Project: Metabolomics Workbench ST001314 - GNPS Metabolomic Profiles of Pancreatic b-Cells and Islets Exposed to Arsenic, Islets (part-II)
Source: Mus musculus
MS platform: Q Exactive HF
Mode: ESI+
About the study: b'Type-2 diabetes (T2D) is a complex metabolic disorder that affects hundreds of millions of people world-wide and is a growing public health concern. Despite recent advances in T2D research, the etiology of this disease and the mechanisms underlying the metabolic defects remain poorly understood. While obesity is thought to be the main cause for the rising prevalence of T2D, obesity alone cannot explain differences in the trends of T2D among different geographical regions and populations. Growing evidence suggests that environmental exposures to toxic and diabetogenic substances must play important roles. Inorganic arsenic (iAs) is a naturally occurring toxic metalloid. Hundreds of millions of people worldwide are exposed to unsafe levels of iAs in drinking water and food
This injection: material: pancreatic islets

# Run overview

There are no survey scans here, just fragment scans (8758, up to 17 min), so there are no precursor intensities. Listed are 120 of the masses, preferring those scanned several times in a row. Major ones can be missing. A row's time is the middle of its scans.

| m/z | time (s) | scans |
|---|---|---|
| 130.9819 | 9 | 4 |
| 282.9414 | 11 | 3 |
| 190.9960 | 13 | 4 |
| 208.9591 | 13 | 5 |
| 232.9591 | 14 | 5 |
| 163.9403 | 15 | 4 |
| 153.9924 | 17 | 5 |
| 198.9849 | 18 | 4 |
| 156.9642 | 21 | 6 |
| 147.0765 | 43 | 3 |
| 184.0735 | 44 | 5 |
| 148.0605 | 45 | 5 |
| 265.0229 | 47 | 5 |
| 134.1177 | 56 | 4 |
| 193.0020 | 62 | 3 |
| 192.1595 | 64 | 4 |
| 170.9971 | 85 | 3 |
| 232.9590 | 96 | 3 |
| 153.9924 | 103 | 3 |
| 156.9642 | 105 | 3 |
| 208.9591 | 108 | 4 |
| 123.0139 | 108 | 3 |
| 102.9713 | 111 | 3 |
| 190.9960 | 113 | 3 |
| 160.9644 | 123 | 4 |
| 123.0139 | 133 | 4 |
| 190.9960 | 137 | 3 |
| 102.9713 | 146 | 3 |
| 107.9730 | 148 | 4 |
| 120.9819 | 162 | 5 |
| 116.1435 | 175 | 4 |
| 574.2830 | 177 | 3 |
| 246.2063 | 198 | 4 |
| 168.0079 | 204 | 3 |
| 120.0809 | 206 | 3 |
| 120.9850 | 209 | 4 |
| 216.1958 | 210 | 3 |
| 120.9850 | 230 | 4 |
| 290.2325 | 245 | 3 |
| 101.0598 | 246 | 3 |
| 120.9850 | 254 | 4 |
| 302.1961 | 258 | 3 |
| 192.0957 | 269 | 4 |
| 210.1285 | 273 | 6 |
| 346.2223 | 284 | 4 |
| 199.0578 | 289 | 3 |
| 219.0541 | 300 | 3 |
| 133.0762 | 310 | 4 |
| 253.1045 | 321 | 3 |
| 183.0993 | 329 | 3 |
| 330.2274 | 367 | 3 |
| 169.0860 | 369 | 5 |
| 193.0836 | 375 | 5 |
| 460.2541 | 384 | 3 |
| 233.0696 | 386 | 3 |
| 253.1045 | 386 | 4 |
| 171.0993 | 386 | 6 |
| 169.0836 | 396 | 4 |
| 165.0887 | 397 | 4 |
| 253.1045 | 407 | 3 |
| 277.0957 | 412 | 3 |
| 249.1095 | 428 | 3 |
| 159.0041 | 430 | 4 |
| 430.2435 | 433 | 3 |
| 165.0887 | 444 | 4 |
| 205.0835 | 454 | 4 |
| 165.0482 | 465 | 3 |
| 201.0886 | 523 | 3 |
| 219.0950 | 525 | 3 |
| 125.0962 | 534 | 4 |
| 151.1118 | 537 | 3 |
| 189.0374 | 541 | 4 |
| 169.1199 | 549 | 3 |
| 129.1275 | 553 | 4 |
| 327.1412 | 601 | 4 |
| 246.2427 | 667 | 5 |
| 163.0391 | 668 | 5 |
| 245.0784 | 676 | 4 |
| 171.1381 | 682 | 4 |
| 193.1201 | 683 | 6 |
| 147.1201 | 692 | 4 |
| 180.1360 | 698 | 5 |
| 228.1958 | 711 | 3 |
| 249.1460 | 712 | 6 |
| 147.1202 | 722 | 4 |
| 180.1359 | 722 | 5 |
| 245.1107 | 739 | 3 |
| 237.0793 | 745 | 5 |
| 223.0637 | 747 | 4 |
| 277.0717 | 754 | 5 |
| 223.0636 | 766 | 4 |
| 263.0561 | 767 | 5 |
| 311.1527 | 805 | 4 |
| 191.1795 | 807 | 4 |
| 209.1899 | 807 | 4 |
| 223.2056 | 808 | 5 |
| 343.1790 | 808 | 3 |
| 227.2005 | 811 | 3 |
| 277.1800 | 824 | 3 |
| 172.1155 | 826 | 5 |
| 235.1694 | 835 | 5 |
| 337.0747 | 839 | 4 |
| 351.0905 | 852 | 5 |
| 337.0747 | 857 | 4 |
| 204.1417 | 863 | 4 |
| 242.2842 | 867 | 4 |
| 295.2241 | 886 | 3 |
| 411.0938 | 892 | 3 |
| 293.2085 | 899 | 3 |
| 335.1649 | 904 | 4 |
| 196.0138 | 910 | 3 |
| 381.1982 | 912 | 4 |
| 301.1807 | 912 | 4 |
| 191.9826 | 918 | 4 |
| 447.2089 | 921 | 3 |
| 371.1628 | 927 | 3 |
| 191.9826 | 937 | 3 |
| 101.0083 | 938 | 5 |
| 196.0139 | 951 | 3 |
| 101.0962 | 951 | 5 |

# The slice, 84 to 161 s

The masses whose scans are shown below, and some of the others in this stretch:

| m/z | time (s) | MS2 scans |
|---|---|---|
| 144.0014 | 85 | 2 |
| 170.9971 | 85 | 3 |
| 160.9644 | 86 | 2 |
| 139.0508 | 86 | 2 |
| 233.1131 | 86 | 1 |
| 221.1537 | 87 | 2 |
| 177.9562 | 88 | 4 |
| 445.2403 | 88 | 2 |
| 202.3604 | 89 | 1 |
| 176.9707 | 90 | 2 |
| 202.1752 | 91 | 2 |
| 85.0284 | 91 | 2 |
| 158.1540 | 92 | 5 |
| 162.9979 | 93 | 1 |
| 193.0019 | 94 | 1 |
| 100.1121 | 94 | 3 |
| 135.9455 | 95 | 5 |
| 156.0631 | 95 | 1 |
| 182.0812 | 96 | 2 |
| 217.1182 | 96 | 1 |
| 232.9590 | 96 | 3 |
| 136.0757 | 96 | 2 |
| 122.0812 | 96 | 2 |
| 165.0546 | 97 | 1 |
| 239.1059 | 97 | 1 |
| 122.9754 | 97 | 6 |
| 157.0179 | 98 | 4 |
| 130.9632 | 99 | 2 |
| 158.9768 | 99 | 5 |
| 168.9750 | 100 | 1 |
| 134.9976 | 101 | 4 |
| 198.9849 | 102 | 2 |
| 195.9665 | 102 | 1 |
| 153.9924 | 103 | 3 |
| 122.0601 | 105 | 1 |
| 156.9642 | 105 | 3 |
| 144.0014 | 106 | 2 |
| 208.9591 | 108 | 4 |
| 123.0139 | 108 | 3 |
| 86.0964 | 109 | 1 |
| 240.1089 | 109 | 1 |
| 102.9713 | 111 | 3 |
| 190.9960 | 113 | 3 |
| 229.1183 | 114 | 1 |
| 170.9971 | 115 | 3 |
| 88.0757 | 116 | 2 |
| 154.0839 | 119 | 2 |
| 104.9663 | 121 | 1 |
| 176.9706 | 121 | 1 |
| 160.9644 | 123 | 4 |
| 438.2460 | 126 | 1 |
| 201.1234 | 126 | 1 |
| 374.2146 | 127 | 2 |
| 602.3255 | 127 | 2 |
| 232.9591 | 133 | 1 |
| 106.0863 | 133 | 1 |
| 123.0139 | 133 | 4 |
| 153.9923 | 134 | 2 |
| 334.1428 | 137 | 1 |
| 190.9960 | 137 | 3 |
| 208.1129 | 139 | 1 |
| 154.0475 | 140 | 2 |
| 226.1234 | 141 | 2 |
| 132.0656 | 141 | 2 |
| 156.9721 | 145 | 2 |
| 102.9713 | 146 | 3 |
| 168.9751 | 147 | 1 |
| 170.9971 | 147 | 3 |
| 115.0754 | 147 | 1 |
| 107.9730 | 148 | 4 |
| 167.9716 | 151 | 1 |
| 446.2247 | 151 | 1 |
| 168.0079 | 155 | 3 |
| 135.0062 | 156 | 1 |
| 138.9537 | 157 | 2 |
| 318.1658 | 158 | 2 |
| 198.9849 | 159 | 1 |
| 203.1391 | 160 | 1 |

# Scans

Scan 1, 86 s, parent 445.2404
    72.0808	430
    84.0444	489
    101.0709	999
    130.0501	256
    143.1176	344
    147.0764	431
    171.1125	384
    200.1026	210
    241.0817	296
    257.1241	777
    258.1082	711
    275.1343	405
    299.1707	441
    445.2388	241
Ion C18H33N6O7+, likely [M+H]+ of C18H32N6O7; structure open. Likely class: Polypeptides.
Structure candidates for C18H32N6O7 [M+H]+, most likely first: 0.13 CC(NC(=O)C(N)C(C)C)C(=O)NC(CCC(N)=O)C(=O)NC(CCC(N)=O)C(=O)O (in silico); 0.87 not listed
Fragment ions: 72.0808: C4H10N+; 84.0444: C4H6NO+; 101.0709: C4H9N2O+; 130.0501: C5H8NO3+; 143.1176: C7H15N2O+; 147.0764: C5H11N2O3+; 171.1125: C8H15N2O2+; 200.1026: C8H14N3O3+; 241.0817: C10H13N2O5+; 257.1241: C10H17N4O4+ (loss of C8H16N2O3); 258.1082: C10H16N3O5+ (loss of C8H17N3O2); 275.1343: C10H19N4O5+ (loss of C8H14N2O2); 299.1707: C13H23N4O4+ (loss of C5H10N2O3); 445.2388: C18H33N6O7+ (precursor)

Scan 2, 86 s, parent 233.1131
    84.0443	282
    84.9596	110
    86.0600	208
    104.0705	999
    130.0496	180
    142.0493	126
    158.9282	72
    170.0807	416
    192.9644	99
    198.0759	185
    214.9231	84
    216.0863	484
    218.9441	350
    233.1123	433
Ion C9H17N2O5+, likely [M+H]+ of C9H16N2O5; structure open. Likely class: Carboxylic acids and derivatives.
Structure candidates for C9H16N2O5 [M+H]+, most likely first: 0.20 gamma-Glutamyl-GABA, NC(CCC(=O)NCCCC(=O)O)C(=O)O; 0.11 CC(CNC(=O)CCC(N)C(=O)O)C(=O)O; 0.69 not listed
Fragment ions: 84.0443: C4H6NO+ (loss of C5H11NO4); 86.0600: C4H8NO+ (loss of C5H9NO4); 104.0705: C4H10NO2+ (loss of C5H7NO3); 130.0496: C5H8NO3+ (loss of C4H9NO2); 142.0493: C6H8NO3+ (loss of C3H9NO2); 170.0807: C8H12NO3+ (loss of CH5NO2); 198.0759: C9H12NO4+ (loss of H2O + NH3); 216.0863: C9H14NO5+ (loss of NH3); 233.1123: C9H17N2O5+ (precursor)

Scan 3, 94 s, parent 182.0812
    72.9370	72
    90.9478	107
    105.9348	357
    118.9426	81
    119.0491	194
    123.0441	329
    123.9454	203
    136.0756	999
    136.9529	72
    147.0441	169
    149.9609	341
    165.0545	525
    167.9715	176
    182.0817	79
Tyrosine, NC(Cc1ccc(O)cc1)C(=O)O; C9H11NO3, [M+H]+. No standard was run.
Structure candidates for C9H11NO3 [M+H]+, most likely first: 0.98 Tyrosine, NC(Cc1ccc(O)cc1)C(=O)O; 0.02 not listed
Fragment ions: 119.0491: C8H7O+ (loss of CH5NO2); 123.0441: C7H7O2+ (loss of C2H5NO); 136.0756: C8H10NO+ tyrosine immonium; 147.0441: C9H7O2+ (loss of H2O + NH3); 165.0545: C9H9O3+ (loss of NH3); 182.0817: C9H12NO3+ (precursor)

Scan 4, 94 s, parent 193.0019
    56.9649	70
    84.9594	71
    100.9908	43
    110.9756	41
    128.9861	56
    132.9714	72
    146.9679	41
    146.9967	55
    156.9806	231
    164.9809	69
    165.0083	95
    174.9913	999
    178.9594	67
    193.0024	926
Reads as inorganic or metal-containing ion.

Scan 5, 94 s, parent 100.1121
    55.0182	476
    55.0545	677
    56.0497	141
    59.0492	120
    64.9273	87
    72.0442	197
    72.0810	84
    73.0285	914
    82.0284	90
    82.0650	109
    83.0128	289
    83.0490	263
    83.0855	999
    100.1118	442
Tentatively Cyclohexylamine, NC1CCCCC1 (C6H13N, [M+H]+).

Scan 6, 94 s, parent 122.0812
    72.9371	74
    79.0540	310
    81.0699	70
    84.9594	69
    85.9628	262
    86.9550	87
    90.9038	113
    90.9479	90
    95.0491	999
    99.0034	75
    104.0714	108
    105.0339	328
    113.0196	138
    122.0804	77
The ion is C4H12NO3+. This ion alone may not settle the call. Some main peaks are unassigned, so the spectrum may be mixed.

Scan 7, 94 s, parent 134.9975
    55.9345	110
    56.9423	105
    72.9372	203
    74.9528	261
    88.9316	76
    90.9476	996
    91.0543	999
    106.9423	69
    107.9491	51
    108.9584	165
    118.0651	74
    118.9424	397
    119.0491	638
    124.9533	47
Reads as inorganic or metal-containing ion.

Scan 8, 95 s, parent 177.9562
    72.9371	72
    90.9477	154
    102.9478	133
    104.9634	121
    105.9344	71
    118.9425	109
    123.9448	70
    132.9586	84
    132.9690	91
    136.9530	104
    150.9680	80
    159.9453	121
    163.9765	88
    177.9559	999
Reads as inorganic or metal-containing ion.

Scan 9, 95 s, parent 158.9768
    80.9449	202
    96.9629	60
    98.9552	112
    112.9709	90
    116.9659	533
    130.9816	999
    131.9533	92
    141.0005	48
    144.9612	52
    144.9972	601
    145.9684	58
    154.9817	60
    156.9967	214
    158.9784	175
Reads as inorganic or metal-containing ion.

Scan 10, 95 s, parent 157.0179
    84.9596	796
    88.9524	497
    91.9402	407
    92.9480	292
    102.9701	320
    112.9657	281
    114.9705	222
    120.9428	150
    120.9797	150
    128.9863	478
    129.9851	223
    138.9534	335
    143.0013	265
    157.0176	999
Reads as inorganic or metal-containing ion.

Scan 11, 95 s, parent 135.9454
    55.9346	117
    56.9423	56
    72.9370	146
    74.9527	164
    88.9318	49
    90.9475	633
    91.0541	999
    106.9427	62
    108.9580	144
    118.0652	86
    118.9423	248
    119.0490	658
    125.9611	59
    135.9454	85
Reads as inorganic or metal-containing ion.

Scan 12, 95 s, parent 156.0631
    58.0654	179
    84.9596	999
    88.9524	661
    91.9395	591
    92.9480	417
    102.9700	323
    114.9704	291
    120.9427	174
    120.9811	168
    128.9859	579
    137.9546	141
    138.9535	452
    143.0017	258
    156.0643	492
Reads as inorganic or metal-containing ion.

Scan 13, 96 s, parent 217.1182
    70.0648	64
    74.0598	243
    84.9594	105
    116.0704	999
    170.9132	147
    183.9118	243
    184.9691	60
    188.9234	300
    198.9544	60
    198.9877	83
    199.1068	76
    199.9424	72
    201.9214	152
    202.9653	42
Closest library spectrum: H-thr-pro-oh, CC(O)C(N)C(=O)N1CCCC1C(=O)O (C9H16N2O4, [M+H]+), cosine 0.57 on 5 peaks; too weak to name it. Formula candidates: C9H17N2O4+, score 0.57. Top candidate: [M+H]+ of C9H16N2O4. Under C9H17N2O4+: assigned ions: 199.1068 C9H15N2O3+, 116.0704 C5H10NO2+, 74.0598 C3H8NO+, 70.0648 C4H8N+.

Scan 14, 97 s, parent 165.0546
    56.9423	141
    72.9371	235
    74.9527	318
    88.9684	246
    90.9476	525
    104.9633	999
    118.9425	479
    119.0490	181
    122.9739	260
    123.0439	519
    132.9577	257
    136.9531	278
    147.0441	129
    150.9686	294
Comes out with scan 3, and the two masses fit one molecule, C9H11NO3, as [M+H]+ there and [M+H-NH3]+ here. From this scan alone: Reads as inorganic or metal-containing ion.

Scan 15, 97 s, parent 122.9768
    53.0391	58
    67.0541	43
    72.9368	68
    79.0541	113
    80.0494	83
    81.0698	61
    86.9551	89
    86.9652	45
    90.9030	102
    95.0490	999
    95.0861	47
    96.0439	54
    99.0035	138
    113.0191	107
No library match. No confident formula.

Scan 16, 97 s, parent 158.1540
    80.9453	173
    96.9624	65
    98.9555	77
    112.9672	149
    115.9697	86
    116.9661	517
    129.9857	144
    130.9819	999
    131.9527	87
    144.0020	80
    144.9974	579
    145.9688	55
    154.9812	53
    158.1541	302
Best ion formula, uncertain: C9H20NO+. The call may need more than this one scan. Some main peaks are unassigned, so the spectrum may be mixed.

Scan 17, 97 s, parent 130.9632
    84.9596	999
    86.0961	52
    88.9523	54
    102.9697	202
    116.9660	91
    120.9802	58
Reads as inorganic or metal-containing ion.

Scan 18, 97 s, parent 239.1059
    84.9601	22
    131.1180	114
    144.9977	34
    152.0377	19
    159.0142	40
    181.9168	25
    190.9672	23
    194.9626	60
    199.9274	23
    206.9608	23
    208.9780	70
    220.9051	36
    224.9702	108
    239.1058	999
4-(2-Hydroxyethyl)-1-piperazineethanesulfonic acid, O=S(=O)(O)CCN1CCN(CCO)CC1; C8H18N2O4S, [M+H]+. No standard was run.

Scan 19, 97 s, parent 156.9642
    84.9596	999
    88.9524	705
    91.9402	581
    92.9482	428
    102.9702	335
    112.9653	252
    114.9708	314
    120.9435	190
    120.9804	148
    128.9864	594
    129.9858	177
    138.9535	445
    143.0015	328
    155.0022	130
Reads as inorganic or metal-containing ion.

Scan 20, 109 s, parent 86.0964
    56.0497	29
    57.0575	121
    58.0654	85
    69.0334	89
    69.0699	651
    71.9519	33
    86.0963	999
The ion is C5H12N+.
Fragment ions: 56.0497: C3H6N+ (loss of C2H6); 58.0654: C3H8N+ (loss of C2H4); 69.0699: C5H9+ (loss of NH3); 86.0963: C5H12N+ (precursor)

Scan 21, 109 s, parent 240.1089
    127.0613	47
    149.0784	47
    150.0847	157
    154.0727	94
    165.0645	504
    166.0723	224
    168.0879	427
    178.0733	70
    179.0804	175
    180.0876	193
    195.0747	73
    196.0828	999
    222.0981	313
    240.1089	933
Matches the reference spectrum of Dihydrobiopterin. Formula C9H13N5O3, ion [M+H]+, structure CC(O)C(O)C1=Nc2c([nH]c(N)nc2=O)NC1.
Fragment ions: 127.0613: C4H7N4O+ (loss of C5H7NO2); 154.0727: C5H8N5O+ (loss of C4H6O2); 165.0645: C6H7N5O+•; 166.0723: C6H8N5O+ (piece *C1=Nc2c([nH]c(N)nc2=O)NC1); 168.0879: C6H10N5O+ (loss of C3H4O2); 180.0876: C7H10N5O+ (loss of C2H4O2); 196.0828: C7H10N5O2+ (loss of C2H4O); 222.0981: C9H12N5O2+ (loss of H2O); 240.1089: C9H14N5O3+ (precursor)

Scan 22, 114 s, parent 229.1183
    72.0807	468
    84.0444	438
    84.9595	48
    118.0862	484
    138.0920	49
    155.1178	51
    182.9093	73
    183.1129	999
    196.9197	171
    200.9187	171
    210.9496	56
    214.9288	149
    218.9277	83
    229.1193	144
Ion C10H17N2O4+, likely [M+H]+ of C10H16N2O4; structure open.
Structure candidates, most likely first: 0.18 Pyroglutamylvaline, CC(C)C(NC(=O)C1CCC(=O)N1)C(=O)O as [M+H]+; 0.05 H-glu-val-oh, CC(C)C(NC(=O)C(N)CCC(=O)O)C(=O)O as [M+H-H2O]+; 0.77 not listed
Fragment ions: 72.0807: C4H10N+ (loss of C6H7NO4); 84.0444: C4H6NO+ (loss of C6H11NO3); 118.0862: C5H12NO2+ (loss of C5H5NO2); 138.0920: C8H12NO+ (loss of C2H5NO3); 155.1178: C8H15N2O+ (loss of C2H2O3); 183.1129: C9H15N2O2+ (loss of CH2O2); 229.1193: C10H17N2O4+ (precursor)

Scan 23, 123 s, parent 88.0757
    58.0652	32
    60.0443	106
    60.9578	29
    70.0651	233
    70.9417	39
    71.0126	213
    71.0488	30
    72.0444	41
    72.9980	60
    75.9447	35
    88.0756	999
Ion C4H10NO+, likely [M+H]+ of C4H9NO; structure open.
Structure candidates for C4H9NO [M+H]+, most likely first: 0.31 Dimethylacetamide, CC(=O)N(C)C; 0.06 Isobutyramide, CC(C)C(N)=O; 0.63 not listed
Fragment ions: 58.0652: C3H8N+ (loss of CH2O); 60.0443: C2H6NO+ (loss of C2H4); 70.0651: C4H8N+ (loss of H2O); 71.0488: C4H7O+ (loss of NH3); 72.0444: C3H6NO+ (loss of CH4); 88.0756: C4H10NO+ (precursor)

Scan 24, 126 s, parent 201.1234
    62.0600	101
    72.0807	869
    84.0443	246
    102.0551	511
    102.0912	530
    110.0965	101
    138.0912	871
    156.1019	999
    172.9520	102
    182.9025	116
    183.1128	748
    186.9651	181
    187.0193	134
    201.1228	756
The ion is C9H17N2O3+. Likely class: Carboxylic acids and derivatives.
Fragment ions: 62.0600: C2H8NO+ (loss of C7H9NO2); 72.0807: C4H10N+ (loss of C5H7NO3); 84.0443: C4H6NO+ (loss of C5H11NO2); 102.0551: C4H8NO2+ (loss of C5H9NO); 102.0912: C5H12NO+ (loss of C4H5NO2); 110.0965: C7H12N+ (loss of C2H5NO3); 138.0912: C8H12NO+ (loss of CH5NO2); 156.1019: C8H14NO2+ (loss of CH3NO); 183.1128: C9H15N2O2+ (loss of H2O); 201.1228: C9H17N2O3+ (precursor)

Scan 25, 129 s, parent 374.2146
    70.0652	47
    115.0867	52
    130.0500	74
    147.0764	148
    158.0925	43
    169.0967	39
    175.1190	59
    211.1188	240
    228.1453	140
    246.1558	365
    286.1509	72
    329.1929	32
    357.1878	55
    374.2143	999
Ion C14H28N7O5+, likely [M+H]+ of C14H27N7O5; structure open.
Structure candidates for C14H27N7O5 [M+H]+, most likely first: 0.43 Ala-Arg-Gln, CC(N)C(=O)NC(CCCN=C(N)N)C(=O)NC(CCC(N)=O)C(=O)O; 0.57 not listed
Fragment ions: 70.0652: C4H8N+; 115.0867: C5H11N2O+; 130.0500: C5H8NO3+; 147.0764: C5H11N2O3+; 158.0925: C6H12N3O2+; 169.0967: C8H13N2O2+; 175.1190: C6H15N4O2+ (loss of C8H13N3O3); 211.1188: C9H15N4O2+ (loss of C5H13N3O3); 228.1453: C9H18N5O2+ (loss of C5H10N2O3); 246.1558: C9H20N5O3+ (loss of C5H8N2O2); 286.1509: C11H20N5O4+ (loss of C3H8N2O); 329.1929: C13H25N6O4+ (loss of CH3NO); 357.1878: C14H25N6O5+ (loss of NH3); 374.2143: C14H28N7O5+ (precursor)

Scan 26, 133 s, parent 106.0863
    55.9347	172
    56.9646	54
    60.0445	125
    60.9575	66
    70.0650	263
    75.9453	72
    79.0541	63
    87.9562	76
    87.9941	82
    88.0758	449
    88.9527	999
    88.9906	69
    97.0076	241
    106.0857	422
The ion is C4H12NO2+.

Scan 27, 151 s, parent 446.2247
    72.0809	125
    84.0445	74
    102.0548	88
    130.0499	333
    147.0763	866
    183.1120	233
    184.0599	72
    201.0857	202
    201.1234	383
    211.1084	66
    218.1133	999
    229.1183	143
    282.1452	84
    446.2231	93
Ion C18H32N5O8+, likely [M+H]+ of C18H31N5O8; structure open.
Structure candidates for C18H31N5O8 [M+H]+, most likely first: 0.10 CC(NC(=O)C(NC(=O)C(N)CCC(=O)O)C(C)C)C(=O)NC(CCC(N)=O)C(=O)O (in silico); 0.90 not listed
Fragment ions: 72.0809: C4H10N+; 84.0445: C4H6NO+; 102.0548: C4H8NO2+; 130.0499: C5H8NO3+; 147.0763: C5H11N2O3+; 183.1120: C9H15N2O2+; 184.0599: C8H10NO4+; 201.0857: C6H11N5O3+•; 201.1234: C9H17N2O3+; 211.1084: C10H15N2O3+; 218.1133: C8H16N3O4+; 229.1183: C10H17N2O4+; 282.1452: C13H20N3O4+ (loss of C5H12N2O4); 446.2231: C18H32N5O8+ (precursor)

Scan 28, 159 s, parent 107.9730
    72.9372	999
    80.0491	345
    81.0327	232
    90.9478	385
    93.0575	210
Reads as inorganic or metal-containing ion. A better scan would help confirm this.

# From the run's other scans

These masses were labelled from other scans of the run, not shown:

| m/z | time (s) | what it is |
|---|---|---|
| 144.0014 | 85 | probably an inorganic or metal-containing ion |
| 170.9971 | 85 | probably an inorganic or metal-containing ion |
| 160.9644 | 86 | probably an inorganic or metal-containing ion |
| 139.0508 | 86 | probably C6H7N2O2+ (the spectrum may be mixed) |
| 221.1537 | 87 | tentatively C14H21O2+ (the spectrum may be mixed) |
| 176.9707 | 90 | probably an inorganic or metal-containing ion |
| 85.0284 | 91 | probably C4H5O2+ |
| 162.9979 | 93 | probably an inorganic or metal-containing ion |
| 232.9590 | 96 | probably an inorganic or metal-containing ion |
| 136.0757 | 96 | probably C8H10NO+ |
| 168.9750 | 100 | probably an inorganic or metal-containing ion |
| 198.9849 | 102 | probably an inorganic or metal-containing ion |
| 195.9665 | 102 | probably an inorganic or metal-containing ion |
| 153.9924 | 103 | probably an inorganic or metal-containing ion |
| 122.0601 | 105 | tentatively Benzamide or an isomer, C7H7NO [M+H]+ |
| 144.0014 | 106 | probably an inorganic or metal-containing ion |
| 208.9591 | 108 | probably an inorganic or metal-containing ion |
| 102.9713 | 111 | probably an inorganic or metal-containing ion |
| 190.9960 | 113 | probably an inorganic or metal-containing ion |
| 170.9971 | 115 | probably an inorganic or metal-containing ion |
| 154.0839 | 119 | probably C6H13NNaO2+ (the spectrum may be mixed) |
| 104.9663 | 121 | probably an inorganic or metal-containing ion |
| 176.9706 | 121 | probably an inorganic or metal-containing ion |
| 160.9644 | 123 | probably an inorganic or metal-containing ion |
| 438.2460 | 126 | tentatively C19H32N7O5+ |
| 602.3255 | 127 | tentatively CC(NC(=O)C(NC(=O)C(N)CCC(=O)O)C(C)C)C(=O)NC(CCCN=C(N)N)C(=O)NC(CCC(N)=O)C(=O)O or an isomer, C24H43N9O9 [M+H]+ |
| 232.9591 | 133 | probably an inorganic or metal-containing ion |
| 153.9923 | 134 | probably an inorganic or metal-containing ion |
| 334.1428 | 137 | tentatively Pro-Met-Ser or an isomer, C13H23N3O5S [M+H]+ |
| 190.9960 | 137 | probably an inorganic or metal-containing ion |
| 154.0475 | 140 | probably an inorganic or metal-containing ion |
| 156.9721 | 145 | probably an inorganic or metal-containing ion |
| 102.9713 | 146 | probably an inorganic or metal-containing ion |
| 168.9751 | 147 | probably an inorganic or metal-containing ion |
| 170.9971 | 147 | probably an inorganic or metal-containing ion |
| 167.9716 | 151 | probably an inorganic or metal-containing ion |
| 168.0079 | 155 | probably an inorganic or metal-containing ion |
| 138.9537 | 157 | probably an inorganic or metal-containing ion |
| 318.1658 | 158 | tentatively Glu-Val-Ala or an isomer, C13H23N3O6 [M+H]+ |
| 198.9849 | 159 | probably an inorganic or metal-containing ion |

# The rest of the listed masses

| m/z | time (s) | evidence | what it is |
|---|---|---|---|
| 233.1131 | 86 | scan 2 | probably C9H16N2O5 [M+H]+ |
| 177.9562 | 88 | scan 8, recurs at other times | probably an inorganic or metal-containing ion (perhaps background, or a peak's tail) |
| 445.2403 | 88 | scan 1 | probably C18H32N6O7 [M+H]+ |
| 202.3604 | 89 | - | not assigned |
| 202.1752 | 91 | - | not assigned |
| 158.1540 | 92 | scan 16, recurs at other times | tentatively C9H20NO+ (the spectrum may be mixed) (perhaps background, or a peak's tail) |
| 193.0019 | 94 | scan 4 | probably an inorganic or metal-containing ion |
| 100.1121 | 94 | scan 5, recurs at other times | tentatively Cyclohexylamine, C6H13N [M+H]+, usually a lab contaminant (perhaps background, or a peak's tail) |
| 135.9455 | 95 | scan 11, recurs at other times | probably an inorganic or metal-containing ion (perhaps background, or a peak's tail) |
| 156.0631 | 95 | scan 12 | probably an inorganic or metal-containing ion |
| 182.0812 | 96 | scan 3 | Tyrosine, C9H11NO3 [M+H]+ |
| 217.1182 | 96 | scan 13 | not assigned |
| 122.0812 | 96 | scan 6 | probably C4H12NO3+ (the spectrum may be mixed) |
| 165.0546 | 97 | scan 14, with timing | probably [M+H-NH3]+ of the molecule that gives 182.0812 (Tyrosine) |
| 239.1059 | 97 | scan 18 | likely 4-(2-Hydroxyethyl)-1-piperazineethanesulfonic acid, C8H18N2O4S [M+H]+, usually a lab contaminant |
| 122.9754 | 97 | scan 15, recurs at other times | not assigned (perhaps background, or a peak's tail) |
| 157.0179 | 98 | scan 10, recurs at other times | probably an inorganic or metal-containing ion (perhaps background, or a peak's tail) |
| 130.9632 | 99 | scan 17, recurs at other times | probably an inorganic or metal-containing ion (perhaps background, or a peak's tail) |
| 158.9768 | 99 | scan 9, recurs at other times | probably an inorganic or metal-containing ion (perhaps background, or a peak's tail) |
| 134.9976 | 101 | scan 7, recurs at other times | probably an inorganic or metal-containing ion (perhaps background, or a peak's tail) |
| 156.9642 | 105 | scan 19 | probably an inorganic or metal-containing ion |
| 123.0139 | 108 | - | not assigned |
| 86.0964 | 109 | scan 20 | C5H12N+ |
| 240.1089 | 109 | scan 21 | putatively Dihydrobiopterin, C9H13N5O3 [M+H]+ |
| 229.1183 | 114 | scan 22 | probably C10H16N2O4 [M+H]+ |
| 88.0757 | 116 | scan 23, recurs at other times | probably C4H9NO [M+H]+ (perhaps background, or a peak's tail) |
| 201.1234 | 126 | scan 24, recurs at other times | C9H17N2O3+ (perhaps background, or a peak's tail) |
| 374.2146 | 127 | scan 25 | probably C14H27N7O5 [M+H]+ |
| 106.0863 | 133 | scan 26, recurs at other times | probably C4H12NO2+ (perhaps background, or a peak's tail) |
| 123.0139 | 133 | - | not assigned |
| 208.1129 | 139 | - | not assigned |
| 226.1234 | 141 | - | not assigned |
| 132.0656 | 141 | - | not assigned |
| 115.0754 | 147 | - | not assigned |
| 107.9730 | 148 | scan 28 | probably an inorganic or metal-containing ion |
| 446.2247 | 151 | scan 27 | probably C18H31N5O8 [M+H]+ |
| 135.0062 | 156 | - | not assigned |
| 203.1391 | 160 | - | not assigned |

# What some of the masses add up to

- At 96 s, 2 masses probably come from one molecule, Tyrosine (C9H11NO3): 182.0812 [M+H]+ and 165.0546 [M+H-NH3]+.